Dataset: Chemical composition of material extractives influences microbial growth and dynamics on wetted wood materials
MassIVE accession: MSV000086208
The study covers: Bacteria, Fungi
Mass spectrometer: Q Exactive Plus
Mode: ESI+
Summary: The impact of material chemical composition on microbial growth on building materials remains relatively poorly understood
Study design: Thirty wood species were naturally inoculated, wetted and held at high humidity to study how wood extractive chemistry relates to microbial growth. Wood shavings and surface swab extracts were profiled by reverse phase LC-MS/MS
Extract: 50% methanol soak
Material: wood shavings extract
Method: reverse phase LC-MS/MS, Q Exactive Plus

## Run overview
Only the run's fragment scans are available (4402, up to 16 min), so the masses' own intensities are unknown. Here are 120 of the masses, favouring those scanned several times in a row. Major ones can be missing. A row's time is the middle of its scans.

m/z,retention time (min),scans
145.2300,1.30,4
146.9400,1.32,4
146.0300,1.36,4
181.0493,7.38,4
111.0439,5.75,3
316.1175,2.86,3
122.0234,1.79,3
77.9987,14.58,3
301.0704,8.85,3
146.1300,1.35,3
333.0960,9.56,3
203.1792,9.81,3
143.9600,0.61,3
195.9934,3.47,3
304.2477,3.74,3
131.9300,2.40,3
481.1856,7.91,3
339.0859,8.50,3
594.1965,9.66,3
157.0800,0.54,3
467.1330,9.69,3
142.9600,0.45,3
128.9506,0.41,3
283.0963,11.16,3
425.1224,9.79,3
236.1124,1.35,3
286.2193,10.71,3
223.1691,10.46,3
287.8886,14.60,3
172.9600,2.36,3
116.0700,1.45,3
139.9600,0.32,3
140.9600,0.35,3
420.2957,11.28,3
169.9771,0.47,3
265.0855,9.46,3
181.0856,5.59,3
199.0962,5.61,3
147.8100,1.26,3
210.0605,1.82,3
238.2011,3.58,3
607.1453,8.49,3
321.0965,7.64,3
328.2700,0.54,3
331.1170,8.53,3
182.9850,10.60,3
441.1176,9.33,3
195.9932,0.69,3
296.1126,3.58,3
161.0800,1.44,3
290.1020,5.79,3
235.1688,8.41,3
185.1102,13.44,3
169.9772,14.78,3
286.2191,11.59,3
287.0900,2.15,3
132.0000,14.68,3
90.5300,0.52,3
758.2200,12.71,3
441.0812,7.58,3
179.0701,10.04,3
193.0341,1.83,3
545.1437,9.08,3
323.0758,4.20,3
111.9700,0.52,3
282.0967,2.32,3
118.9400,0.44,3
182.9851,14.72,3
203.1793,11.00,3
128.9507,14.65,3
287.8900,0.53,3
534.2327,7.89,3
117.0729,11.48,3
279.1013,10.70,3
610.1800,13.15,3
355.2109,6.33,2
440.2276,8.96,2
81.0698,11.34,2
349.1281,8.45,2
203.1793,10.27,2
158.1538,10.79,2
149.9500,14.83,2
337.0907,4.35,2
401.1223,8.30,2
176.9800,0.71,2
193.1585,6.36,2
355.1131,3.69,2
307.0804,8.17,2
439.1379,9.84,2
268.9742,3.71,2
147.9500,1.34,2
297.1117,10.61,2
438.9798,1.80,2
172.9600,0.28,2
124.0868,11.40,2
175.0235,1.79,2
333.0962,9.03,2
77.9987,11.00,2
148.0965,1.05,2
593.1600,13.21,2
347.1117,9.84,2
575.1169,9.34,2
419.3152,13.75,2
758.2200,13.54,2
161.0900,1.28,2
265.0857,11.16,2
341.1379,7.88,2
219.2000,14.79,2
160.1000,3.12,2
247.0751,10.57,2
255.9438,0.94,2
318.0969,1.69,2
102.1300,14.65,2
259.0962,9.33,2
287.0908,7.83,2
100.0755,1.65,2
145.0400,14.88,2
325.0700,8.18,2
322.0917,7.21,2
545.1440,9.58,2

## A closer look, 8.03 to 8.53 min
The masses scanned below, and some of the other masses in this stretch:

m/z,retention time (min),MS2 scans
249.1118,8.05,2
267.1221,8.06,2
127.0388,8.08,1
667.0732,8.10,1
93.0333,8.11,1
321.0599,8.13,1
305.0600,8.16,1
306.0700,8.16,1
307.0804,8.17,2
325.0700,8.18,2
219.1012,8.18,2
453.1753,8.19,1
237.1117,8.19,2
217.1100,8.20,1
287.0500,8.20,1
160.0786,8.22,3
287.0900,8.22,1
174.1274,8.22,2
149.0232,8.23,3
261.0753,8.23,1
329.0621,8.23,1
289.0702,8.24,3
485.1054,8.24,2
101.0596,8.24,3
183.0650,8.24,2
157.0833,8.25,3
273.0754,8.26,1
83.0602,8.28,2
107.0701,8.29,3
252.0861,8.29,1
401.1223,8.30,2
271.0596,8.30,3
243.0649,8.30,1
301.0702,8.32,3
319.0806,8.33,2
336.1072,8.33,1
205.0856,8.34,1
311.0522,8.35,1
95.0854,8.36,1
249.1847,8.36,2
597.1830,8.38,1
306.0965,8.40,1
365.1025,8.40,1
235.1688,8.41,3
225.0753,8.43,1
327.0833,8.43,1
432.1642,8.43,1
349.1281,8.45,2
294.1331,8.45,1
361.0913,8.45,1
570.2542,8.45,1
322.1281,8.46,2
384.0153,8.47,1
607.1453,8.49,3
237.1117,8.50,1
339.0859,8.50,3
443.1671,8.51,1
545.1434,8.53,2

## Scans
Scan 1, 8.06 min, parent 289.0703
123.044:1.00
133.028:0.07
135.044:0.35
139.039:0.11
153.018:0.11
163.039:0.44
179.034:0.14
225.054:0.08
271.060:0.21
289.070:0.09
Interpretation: Ion C15H13O6+, likely [M+H]+ of C15H12O6; structure open.
Possible structures for C15H12O6 [M+H]+ (probability): O=C1c2cc(O)c(O)cc2OCC1c1ccc(O)c(O)c1 (in silico) (0.06); O=C1c2ccc(O)cc2OCC1c1cc(O)c(O)c(O)c1 (0.05); O=C1c2cc(O)cc(O)c2OCC1c1ccc(O)c(O)c1 (0.03); something else (0.86)
Fragment ions: 289.070 precursor; 271.060 C15H11O5+ loss of H2O; 225.054 C14H9O3+ loss of CH2O2 + H2O; 179.034 C9H7O4+ loss of C6H6O2; 163.039 C9H7O3+ loss of C6H6O3; 153.018 C7H5O4+ loss of C8H8O2; 139.039 C7H7O3+ loss of C8H6O3; 135.044 C8H7O2+ loss of C7H6O4; 133.028 C8H5O2+ loss of C7H8O4; 123.044 C7H7O2+ loss of C8H6O4

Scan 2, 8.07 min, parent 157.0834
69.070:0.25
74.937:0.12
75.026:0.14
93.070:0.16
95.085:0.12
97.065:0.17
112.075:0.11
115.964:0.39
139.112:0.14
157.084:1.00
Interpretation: Ion formula C6H14NaO3+; adduct and structure open. Another ion of the same compound would help confirm this.

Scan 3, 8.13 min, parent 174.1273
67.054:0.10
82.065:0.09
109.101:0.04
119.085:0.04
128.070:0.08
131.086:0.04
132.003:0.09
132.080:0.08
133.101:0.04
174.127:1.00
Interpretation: Ion formula C12H16N+; adduct and structure open.
Fragment ions: 174.127 precursor; 133.101 C10H13+ loss of C2H3N; 132.080 C9H10N+ loss of C3H6; 131.086 C10H11+ loss of C2H5N; 119.085 C9H11+ loss of C3H5N; 109.101 C8H13+ loss of C4H3N; 82.065 C5H8N+ loss of C7H8; 67.054 C5H7+ loss of C7H9N

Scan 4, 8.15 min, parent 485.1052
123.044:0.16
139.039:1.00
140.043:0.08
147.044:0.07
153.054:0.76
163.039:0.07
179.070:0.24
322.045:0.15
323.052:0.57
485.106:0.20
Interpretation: Ion C22H22NaO11+, likely [M+Na]+ of C22H22O11; structure open.
Fragment ions: 485.106 precursor; 323.052 C16H12NaO6+ loss of C6H10O5; 322.045 C16H11NaO6+•; 179.070 C10H11O3+; 163.039 C9H7O3+; 153.054 C8H9O3+; 147.044 C9H7O2+; 139.039 C7H7O3+; 123.044 C7H7O2+

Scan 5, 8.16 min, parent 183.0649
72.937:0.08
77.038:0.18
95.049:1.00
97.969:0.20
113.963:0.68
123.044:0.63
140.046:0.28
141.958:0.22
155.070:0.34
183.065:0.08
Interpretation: Ion C9H11O4+, likely [M+H]+ of C9H10O4; structure open. Likely class: Phenols.
Possible structures for C9H10O4 [M+H]+ (probability): Syringaldehyde, COc1cc(C=O)cc(OC)c1O (0.32); something else (0.68)
Fragment ions: 183.065 precursor; 155.070 C8H11O3+ loss of CO; 140.046 C7H8O3+•; 123.044 C7H7O2+ loss of C2H4O2; 95.049 C6H7O+ loss of C3H4O3; 77.038 C6H5+ loss of C3H6O4

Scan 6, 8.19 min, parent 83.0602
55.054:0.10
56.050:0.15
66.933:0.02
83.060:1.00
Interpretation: Ion C4H7N2+, likely [M+H]+ of C4H6N2; structure open.
Possible structures for C4H6N2 [M+H]+ (probability): Fomepizole, Cc1cn[nH]c1 (0.35); 4-methylimidazole, Cc1cnc[nH]1 (0.07); 2-Methylimidazole, Cc1ncc[nH]1 (0.04); something else (0.54)
Fragment ions: 83.060 precursor; 56.050 C3H6N+ loss of HCN

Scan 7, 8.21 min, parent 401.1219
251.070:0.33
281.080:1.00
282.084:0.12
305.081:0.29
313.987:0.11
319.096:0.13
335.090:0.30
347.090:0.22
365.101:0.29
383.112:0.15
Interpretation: Ion C21H21O8+, likely [M+H]+ of C21H20O8; structure open.
Fragment ions: 383.112 C21H19O7+ loss of H2O; 365.101 C21H17O6+ loss of 2 H2O; 319.096 C20H15O4+; 305.081 C19H13O4+; 281.080 C17H13O4+ loss of C4H8O4; 251.070 C16H11O3+ loss of C5H10O5

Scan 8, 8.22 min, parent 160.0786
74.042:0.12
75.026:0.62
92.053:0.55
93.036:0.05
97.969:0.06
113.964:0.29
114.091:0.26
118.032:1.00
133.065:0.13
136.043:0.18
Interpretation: Tentative composition C7H14NOS+.
Fragment ions: 118.032 C4H8NOS+ loss of C3H6; 114.091 C6H12NO+ loss of CH2S; 93.036 C3H9OS+ loss of C4H5N; 92.053 C3H10NS+ loss of C4H4O; 75.026 C3H7S+ loss of C4H7NO

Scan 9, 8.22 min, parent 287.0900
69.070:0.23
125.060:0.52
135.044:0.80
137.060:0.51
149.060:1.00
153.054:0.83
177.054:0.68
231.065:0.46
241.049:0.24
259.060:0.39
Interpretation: Ion C16H15O5+, likely [M+H]+ of C16H14O5; structure open.
Fragment ions: 259.060 C14H11O5+ loss of C2H4; 241.049 C14H9O4+ loss of C2H6O; 231.065 C13H11O4+ loss of C3H4O; 177.054 C10H9O3+ loss of C6H6O2; 153.054 C8H9O3+ loss of C8H6O2; 149.060 C9H9O2+ loss of C7H6O3; 137.060 C8H9O2+ loss of C8H6O3; 135.044 C8H7O2+ loss of C8H8O3; 125.060 C7H9O2+ loss of C9H6O3; 69.070 C5H9+

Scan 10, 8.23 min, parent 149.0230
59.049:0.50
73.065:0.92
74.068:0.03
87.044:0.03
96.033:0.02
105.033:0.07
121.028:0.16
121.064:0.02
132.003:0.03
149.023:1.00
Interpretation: Tentative composition C8H5O3+. A better scan would help confirm this. Much of the strong signal is not assigned to this ion.

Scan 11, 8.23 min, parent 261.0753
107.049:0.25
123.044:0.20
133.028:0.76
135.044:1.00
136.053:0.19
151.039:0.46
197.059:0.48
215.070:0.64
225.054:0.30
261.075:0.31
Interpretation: Ion formula C14H13O5+; adduct and structure open. Likely class: Stilbenes.
Fragment ions: 261.075 precursor; 225.054 C14H9O3+ loss of 2 H2O; 215.070 C13H11O3+ loss of CH2O2; 197.059 C13H9O2+ loss of CH2O2 + H2O; 151.039 C8H7O3+ loss of C6H6O2; 136.053 C8H8O2+•; 135.044 C8H7O2+ loss of C6H6O3; 133.028 C8H5O2+ loss of C6H8O3; 123.044 C7H7O2+ loss of C7H6O3; 107.049 C7H7O+ loss of C7H6O4

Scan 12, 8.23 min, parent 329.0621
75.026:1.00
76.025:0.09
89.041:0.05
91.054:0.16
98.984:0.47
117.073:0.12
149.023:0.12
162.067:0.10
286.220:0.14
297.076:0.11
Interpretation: Tentative composition C15H14NaO7+. Another ion of the same compound would help confirm this. Much of the strong signal is not assigned to this ion.

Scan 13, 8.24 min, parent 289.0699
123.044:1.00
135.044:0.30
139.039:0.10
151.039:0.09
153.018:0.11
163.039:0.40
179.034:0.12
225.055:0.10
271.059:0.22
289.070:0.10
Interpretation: Ion C15H13O6+, likely [M+H]+ of C15H12O6; structure open.
Possible structures for C15H12O6 [M+H]+ (probability): O=C1Cc2c(O)cc(O)cc2OC1c1ccc(O)c(O)c1 (0.08); 4-(5,7-dihydroxy-2H-chromen-3-yl)benzene-1,2,3-triol, Oc1cc(O)c2c(c1)OCC(c1ccc(O)c(O)c1O)=C2 (0.05); 2-(2,6-dihydroxyphenyl)-5,7-dihydroxy-4H-chromen-3-one, O=C1Cc2c(O)cc(O)cc2OC1c1c(O)cccc1O (0.03); something else (0.84)
Fragment ions: 289.070 precursor; 271.059 C15H11O5+ loss of H2O; 225.055 C14H9O3+ loss of CH2O2 + H2O; 179.034 C9H7O4+ loss of C6H6O2; 163.039 C9H7O3+ loss of C6H6O3; 153.018 C7H5O4+ loss of C8H8O2; 151.039 C8H7O3+ loss of C7H6O3; 139.039 C7H7O3+ loss of C8H6O3; 135.044 C8H7O2+ loss of C7H6O4; 123.044 C7H7O2+ loss of C8H6O4

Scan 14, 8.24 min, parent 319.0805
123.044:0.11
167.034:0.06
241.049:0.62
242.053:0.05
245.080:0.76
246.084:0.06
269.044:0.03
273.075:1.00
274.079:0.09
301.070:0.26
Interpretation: Ion C16H15O7+, likely [M+H]+ of C16H14O7; structure open.
Fragment ions: 301.070 C16H13O6+ loss of H2O; 273.075 C15H13O5+ loss of CH2O2; 245.080 C14H13O4+ loss of C2H2O3; 241.049 C14H9O4+ loss of C2H6O3; 167.034 C8H7O4+ loss of C8H8O3; 123.044 C7H7O2+ loss of C9H8O5

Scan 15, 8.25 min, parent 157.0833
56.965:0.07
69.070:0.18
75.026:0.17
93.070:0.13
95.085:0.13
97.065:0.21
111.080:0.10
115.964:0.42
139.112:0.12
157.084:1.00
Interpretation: Ion formula C6H14NaO3+; adduct and structure open. Another ion of the same compound would help confirm this.

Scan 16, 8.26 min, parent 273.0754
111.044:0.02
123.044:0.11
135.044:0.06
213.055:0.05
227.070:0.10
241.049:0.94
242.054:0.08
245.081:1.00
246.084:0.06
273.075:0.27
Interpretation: Ion formula C15H13O5+; adduct and structure open.
Fragment ions: 273.075 precursor; 245.081 C14H13O4+ loss of CO; 241.049 C14H9O4+ loss of CH4O; 227.070 C14H11O3+ loss of CH2O2; 213.055 C13H9O3+ loss of C2H4O2; 135.044 C8H7O2+ loss of C7H6O3; 123.044 C7H7O2+ loss of C8H6O3

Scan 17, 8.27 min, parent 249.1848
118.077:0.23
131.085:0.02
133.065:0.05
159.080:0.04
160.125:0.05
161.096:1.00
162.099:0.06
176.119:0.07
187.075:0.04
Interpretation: Ion formula C16H25O2+; adduct and structure open. May be an in-source fragment.
Fragment ions: 161.096 C11H13O+ loss of C5H12O; 133.065 C9H9O+ loss of C7H16O; 118.077 C9H10+•

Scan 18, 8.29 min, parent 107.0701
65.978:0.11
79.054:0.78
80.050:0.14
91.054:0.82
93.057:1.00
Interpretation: Ion formula C4H11O3+; adduct and structure open. A better scan would help confirm this. Much of the strong signal is not assigned to this ion.

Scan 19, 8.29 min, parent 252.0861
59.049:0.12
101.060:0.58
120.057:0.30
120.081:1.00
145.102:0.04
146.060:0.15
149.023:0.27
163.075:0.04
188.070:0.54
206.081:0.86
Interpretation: [M+H]+ of C12H13NO5, probably n-carboxyacetyl-d-phenylalanine, O=C(O)CC(=O)NC(Cc1ccccc1)C(=O)O. Likely class: Carboxylic acids and derivatives.
Possible structures for C12H13NO5 [M+H]+ (probability): n-carboxyacetyl-d-phenylalanine, O=C(O)CC(=O)NC(Cc1ccccc1)C(=O)O (0.71); something else (0.29)
Fragment ions: 206.081 C11H12NO3+ loss of CH2O2; 188.070 C11H10NO2+ loss of CH2O2 + H2O; 163.075 C10H11O2+ loss of C2H3NO3; 149.023 C8H5O3+ loss of C4H9NO2; 146.060 C9H8NO+ loss of C3H6O4; 145.102 C11H13+ loss of CHNO5; 120.081 C8H10N+ phenylalanine immonium; 120.057 C8H8O+•; 101.060 C5H9O2+ loss of C7H5NO3; 59.049 C3H7O+ loss of C9H7NO4

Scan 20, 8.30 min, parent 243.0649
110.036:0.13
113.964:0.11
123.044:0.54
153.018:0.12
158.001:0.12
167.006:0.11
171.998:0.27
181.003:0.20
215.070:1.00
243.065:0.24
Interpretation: Ion formula C14H11O4+; adduct and structure open.
Fragment ions: 243.065 precursor; 215.070 C13H11O3+ loss of CO; 153.018 C7H5O4+ loss of C7H6; 123.044 C7H7O2+ loss of C7H4O2; 110.036 C6H6O2+•

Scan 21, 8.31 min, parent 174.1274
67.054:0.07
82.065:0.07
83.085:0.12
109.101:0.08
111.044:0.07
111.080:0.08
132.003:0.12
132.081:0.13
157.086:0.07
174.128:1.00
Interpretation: Ion formula C12H16N+; adduct and structure open.
Fragment ions: 174.128 precursor; 132.081 C9H10N+ loss of C3H6; 109.101 C8H13+ loss of C4H3N; 83.085 C6H11+ loss of C6H5N; 82.065 C5H8N+ loss of C7H8; 67.054 C5H7+ loss of C7H9N

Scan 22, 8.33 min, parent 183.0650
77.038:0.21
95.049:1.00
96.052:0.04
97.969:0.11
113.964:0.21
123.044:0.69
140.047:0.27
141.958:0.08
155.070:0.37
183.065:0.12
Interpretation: Putatively Syringaldehyde (C9H10O4, [M+H]+): COc1cc(C=O)cc(OC)c1O. Class: Benzenoids / Phenols.
Fragment ions: 183.065 precursor; 155.070 C8H11O3+ loss of CO; 140.047 C7H8O3+•; 123.044 C7H7O2+ loss of C2H4O2; 95.049 C6H7O+ loss of C3H4O3; 77.038 C6H5+ phenyl

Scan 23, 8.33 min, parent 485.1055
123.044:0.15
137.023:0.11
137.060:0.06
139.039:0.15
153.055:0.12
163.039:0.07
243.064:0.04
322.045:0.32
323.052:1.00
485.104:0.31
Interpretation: Ion C22H22NaO11+, likely [M+Na]+ of C22H22O11; structure open.
Possible structures for C22H22O11 [M+Na]+ (probability): COc1cc(O)c2c(=O)c(OC3OC(CO)C(O)C(O)C3O)c(-c3ccc(O)cc3)oc2c1 (0.17); Tectoridin, COc1c(OC2OC(CO)C(O)C(O)C2O)cc2occ(-c3ccc(O)cc3)c(=O)c2c1O (0.05); COc1cc2oc(-c3ccc(O)cc3)cc(=O)c2c(O)c1OC1OC(CO)C(O)C(O)C1O (0.04); 4-methoxy-kaempferol-3-O-hexoside, COc1ccc(-c2oc3cc(O)cc(O)c3c(=O)c2OC2OC(CO)C(O)C(O)C2O)cc1 (0.04); something else (0.70)
Fragment ions: 485.104 precursor; 323.052 C16H12NaO6+ loss of C6H10O5; 322.045 C16H11NaO6+•; 243.064 C14H11O4+; 163.039 C9H7O3+; 153.055 C8H9O3+; 139.039 C7H7O3+; 137.060 C8H9O2+; 137.023 C7H5O3+; 123.044 C7H7O2+

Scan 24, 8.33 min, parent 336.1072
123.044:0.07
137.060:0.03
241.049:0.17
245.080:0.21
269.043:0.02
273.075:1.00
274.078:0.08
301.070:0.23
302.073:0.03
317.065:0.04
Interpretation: Comes out with scan 14, and the two masses fit one molecule, C16H14O7, as [M+H]+ there and [M+NH4]+ here. That would make the ion C16H18NO7+.
Fragment ions: 301.070 C16H13O6+ loss of H2O + NH3; 273.075 C15H13O5+ loss of CH5NO2; 245.080 C14H13O4+ loss of C2H5NO3; 241.049 C14H9O4+; 123.044 C7H7O2+

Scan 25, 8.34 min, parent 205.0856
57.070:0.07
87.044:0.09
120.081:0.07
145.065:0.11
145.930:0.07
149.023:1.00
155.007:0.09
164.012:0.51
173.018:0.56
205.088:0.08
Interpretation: Ion formula C12H13O3+; adduct and structure open.
Possible structures (probability): Monobutyl phthalate, CCCCOC(=O)c1ccccc1C(=O)O as [M+H-H2O]+ (0.22); 7-methoxy-2-prop-2-enyl-1-benzofuran-3-one, C=CCC1Oc2c(OC)cccc2C1=O as [M+H]+ (0.10); Diethyl phthalate, CCOC(=O)c1ccccc1C(=O)OCC as [M+H-H2O]+ (0.07); something else (0.61)
Fragment ions: 205.088 precursor; 149.023 C8H5O3+ loss of C4H8; 145.065 C10H9O+ loss of C2H4O2; 87.044 C4H7O2+ loss of C8H6O; 57.070 C4H9+ loss of C8H4O3

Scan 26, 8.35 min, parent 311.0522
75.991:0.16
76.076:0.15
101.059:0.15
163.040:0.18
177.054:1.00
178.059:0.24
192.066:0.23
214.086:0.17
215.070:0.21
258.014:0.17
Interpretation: Tentative composition C15H12NaO6+.
Fragment ions: 258.014 C11H7NaO6+•; 215.070 C13H11O3+ loss of C2HNaO3; 177.054 C10H9O3+ loss of C5H3NaO3; 163.040 C9H7O3+ loss of C6H5NaO3

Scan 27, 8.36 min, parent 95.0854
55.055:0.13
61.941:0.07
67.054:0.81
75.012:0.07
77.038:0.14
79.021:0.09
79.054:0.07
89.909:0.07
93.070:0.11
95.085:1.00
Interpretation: Ion formula C7H11+; adduct and structure open. May be an in-source fragment.
Fragment ions: 95.085 precursor; 79.054 C6H7+ loss of CH4; 67.054 C5H7+ loss of C2H4; 55.055 C4H7+ loss of C3H4

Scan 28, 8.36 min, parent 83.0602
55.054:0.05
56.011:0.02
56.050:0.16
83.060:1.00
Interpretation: [M+H]+ of C4H6N2, probably Fomepizole, Cc1cn[nH]c1. Likely class: Azoles.
Possible structures for C4H6N2 [M+H]+ (probability): Fomepizole, Cc1cn[nH]c1 (0.70); 4-methylimidazole, Cc1cnc[nH]1 (0.07); something else (0.23)
Fragment ions: 83.060 precursor; 56.050 C3H6N+ loss of HCN

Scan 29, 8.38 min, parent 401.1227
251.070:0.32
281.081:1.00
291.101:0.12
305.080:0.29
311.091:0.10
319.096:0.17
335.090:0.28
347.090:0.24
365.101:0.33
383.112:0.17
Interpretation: Ion C21H21O8+, likely [M+H]+ of C21H20O8; structure open.
Fragment ions: 383.112 C21H19O7+ loss of H2O; 365.101 C21H17O6+ loss of 2 H2O; 347.090 C21H15O5+ loss of 3 H2O; 335.090 C20H15O5+; 319.096 C20H15O4+; 311.091 C18H15O5+ loss of C3H6O3; 305.080 C19H13O4+; 291.101 C19H15O3+ loss of C2H6O5; 281.081 C17H13O4+ loss of C4H8O4; 251.070 C16H11O3+ loss of C5H10O5

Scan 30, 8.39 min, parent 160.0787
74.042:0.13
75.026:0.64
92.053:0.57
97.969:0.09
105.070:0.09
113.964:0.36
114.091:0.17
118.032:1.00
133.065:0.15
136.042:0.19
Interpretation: Candidate ion formulas, none certain: C7H14NOS+ 0.70. Top candidate: [M+H]+ of C7H13NOS. If C7H14NOS+: fragment formulas: 118.032 C4H8NOS+, 114.091 C6H12NO+, 92.053 C3H10NS+, 75.026 C3H7S+. Neutral losses: C3H6 to 118.032.

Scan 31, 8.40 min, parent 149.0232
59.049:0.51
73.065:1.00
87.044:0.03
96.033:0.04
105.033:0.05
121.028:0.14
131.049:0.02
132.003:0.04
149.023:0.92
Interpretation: Tentative composition C8H5O3+. A better scan would help confirm this. Much of the strong signal is not assigned to this ion.

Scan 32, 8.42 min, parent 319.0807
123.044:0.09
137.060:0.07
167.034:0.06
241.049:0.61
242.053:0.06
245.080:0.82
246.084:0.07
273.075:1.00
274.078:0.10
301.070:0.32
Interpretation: Ion C16H15O7+, likely [M+H]+ of C16H14O7; structure open.
Fragment ions: 301.070 C16H13O6+ loss of H2O; 273.075 C15H13O5+ loss of CH2O2; 245.080 C14H13O4+ loss of C2H2O3; 241.049 C14H9O4+ loss of C2H6O3; 167.034 C8H7O4+ loss of C8H8O3; 137.060 C8H9O2+ loss of C8H6O5; 123.044 C7H7O2+ loss of C9H8O5

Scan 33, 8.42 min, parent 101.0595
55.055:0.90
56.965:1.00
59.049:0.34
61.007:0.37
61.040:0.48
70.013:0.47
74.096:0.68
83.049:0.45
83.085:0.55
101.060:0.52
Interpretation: Neutral losses: H2O to 83.049, C2H2O to 59.049, CH2O2 to 55.055. Fragments with one fitting formula: 83.049 C5H7O+, 59.049 C3H7O+, 55.055 C4H7+.

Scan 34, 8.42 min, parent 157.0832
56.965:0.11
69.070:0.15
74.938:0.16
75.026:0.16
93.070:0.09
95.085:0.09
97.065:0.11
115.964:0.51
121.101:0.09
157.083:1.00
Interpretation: Tentative composition C6H14NaO3+. Another ion of the same compound would help confirm this.

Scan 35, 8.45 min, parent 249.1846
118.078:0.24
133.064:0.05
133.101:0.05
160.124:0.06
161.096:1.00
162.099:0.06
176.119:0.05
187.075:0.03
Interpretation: Ion formula C16H25O2+; adduct and structure open. May be an in-source fragment.
Fragment ions: 161.096 C11H13O+ loss of C5H12O; 133.101 C10H13+ loss of C6H12O2; 133.064 C9H9O+ loss of C7H16O; 118.078 C9H10+•

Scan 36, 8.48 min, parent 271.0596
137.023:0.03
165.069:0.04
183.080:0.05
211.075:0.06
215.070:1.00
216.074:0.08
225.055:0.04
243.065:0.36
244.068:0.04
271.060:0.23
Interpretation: Ion formula C15H11O5+; adduct and structure open.
Fragment ions: 271.060 precursor; 243.065 C14H11O4+ loss of CO; 225.055 C14H9O3+ loss of CH2O2; 215.070 C13H11O3+ loss of C2O2; 183.080 C13H11O+ loss of C2O4; 165.069 C13H9+ loss of C2H2O5

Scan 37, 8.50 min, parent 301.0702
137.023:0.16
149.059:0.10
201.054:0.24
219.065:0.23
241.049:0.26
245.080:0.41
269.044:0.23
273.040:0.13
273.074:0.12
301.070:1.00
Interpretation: This mass peaks at the same time as that of scan 14, and together they fit one molecule, C16H14O7, as [M+H]+ there and [M+H-H2O]+ here. That would make the ion C16H13O6+.
Fragment ions: 301.070 precursor; 269.044 C15H9O5+ loss of CH4O; 245.080 C14H13O4+ loss of C2O2; 241.049 C14H9O4+ loss of C2H4O2; 219.065 C12H11O4+ loss of C4H2O2; 201.054 C12H9O3+ loss of C4H4O3; 149.059 C9H9O2+ loss of C7H4O4; 137.023 C7H5O3+ loss of C9H8O3

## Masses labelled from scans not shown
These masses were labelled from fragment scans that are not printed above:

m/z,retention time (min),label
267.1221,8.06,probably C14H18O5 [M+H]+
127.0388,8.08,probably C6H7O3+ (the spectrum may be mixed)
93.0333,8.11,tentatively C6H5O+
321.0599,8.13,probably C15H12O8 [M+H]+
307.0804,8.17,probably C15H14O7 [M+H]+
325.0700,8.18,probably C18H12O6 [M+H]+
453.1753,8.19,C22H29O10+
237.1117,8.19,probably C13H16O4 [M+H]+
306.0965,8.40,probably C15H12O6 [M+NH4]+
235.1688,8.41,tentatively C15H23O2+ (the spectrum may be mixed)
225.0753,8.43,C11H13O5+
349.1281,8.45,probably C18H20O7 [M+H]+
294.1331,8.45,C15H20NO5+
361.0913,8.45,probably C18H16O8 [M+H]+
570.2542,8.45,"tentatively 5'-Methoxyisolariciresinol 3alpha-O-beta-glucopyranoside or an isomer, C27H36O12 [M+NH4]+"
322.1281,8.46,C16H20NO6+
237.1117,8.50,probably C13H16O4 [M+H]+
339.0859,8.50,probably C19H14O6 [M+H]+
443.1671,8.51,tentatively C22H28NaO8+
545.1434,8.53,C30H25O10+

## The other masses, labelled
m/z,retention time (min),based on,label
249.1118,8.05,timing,probably [M+H-H2O]+ of the molecule that gives 267.1221 (C14H18O5)
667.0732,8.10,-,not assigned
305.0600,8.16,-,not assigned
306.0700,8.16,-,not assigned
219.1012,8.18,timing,probably [M+H-H2O]+ of the molecule that gives 237.1117 (C13H16O4)
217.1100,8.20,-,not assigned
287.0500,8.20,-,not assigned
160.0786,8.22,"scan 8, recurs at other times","tentatively C7H14NOS+ (perhaps background, or a peak's tail)"
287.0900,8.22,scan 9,probably C16H14O5 [M+H]+
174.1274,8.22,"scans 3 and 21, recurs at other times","C12H16N+ (perhaps background, or a peak's tail)"
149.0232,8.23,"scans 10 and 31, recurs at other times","tentatively C8H5O3+ (the spectrum may be mixed) (perhaps background, or a peak's tail)"
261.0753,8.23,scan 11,C14H13O5+
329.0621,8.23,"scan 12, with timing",probably [M+Na]+ of the molecule that gives 307.0804 (C15H14O7)
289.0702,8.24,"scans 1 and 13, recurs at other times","probably C15H12O6 [M+H]+ (perhaps background, or a peak's tail)"
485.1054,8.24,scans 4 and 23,probably C22H22O11 [M+Na]+
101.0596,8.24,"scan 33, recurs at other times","not assigned (perhaps background, or a peak's tail)"
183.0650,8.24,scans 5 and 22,"putatively Syringaldehyde, C9H10O4 [M+H]+"
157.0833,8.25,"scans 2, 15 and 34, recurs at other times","probably C6H14NaO3+ (perhaps background, or a peak's tail)"
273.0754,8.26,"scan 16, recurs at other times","C15H13O5+ (perhaps background, or a peak's tail)"
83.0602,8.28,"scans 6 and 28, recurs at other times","likely Fomepizole, C4H6N2 [M+H]+ (perhaps background, or a peak's tail)"
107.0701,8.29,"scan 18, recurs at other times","probably C4H11O3+ (the spectrum may be mixed) (perhaps background, or a peak's tail)"
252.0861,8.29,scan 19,"likely n-carboxyacetyl-d-phenylalanine, C12H13NO5 [M+H]+"
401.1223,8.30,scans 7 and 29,probably C21H20O8 [M+H]+
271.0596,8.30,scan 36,C15H11O5+
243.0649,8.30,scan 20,C14H11O4+
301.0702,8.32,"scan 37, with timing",probably [M+H-H2O]+ of the molecule that gives 319.0806 (C16H14O7)
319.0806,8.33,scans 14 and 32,probably C16H14O7 [M+H]+
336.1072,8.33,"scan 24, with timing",probably [M+NH4]+ of the molecule that gives 319.0806 (C16H14O7)
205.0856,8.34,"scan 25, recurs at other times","C12H13O3+ (perhaps background, or a peak's tail)"
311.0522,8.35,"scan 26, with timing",probably [M+Na]+ of the molecule that gives 306.0965 (C15H12O6)
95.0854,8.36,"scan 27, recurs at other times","C7H11+ (perhaps background, or a peak's tail)"
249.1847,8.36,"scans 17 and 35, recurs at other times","C16H25O2+ (perhaps background, or a peak's tail)"
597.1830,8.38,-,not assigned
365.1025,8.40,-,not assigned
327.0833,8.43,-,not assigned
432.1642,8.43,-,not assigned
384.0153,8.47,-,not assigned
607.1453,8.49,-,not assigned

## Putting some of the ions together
- At 8.06 min, 2 masses probably come from one molecule, C14H18O5: 267.1221 [M+H]+ and 249.1118 [M+H-H2O]+.
- At 8.17 min, 2 masses probably come from one molecule, C15H14O7: 307.0804 [M+H]+ and 329.0621 [M+Na]+.
- At 8.19 min, 2 masses probably come from one molecule, C13H16O4: 237.1117 [M+H]+ and 219.1012 [M+H-H2O]+.
- At 8.33 min, 3 masses probably come from one molecule, C16H14O7: 319.0806 [M+H]+, 336.1072 [M+NH4]+ and 301.0702 [M+H-H2O]+.
- At 8.40 min, 2 masses probably come from one molecule, C15H12O6: 306.0965 [M+NH4]+ and 311.0522 [M+Na]+.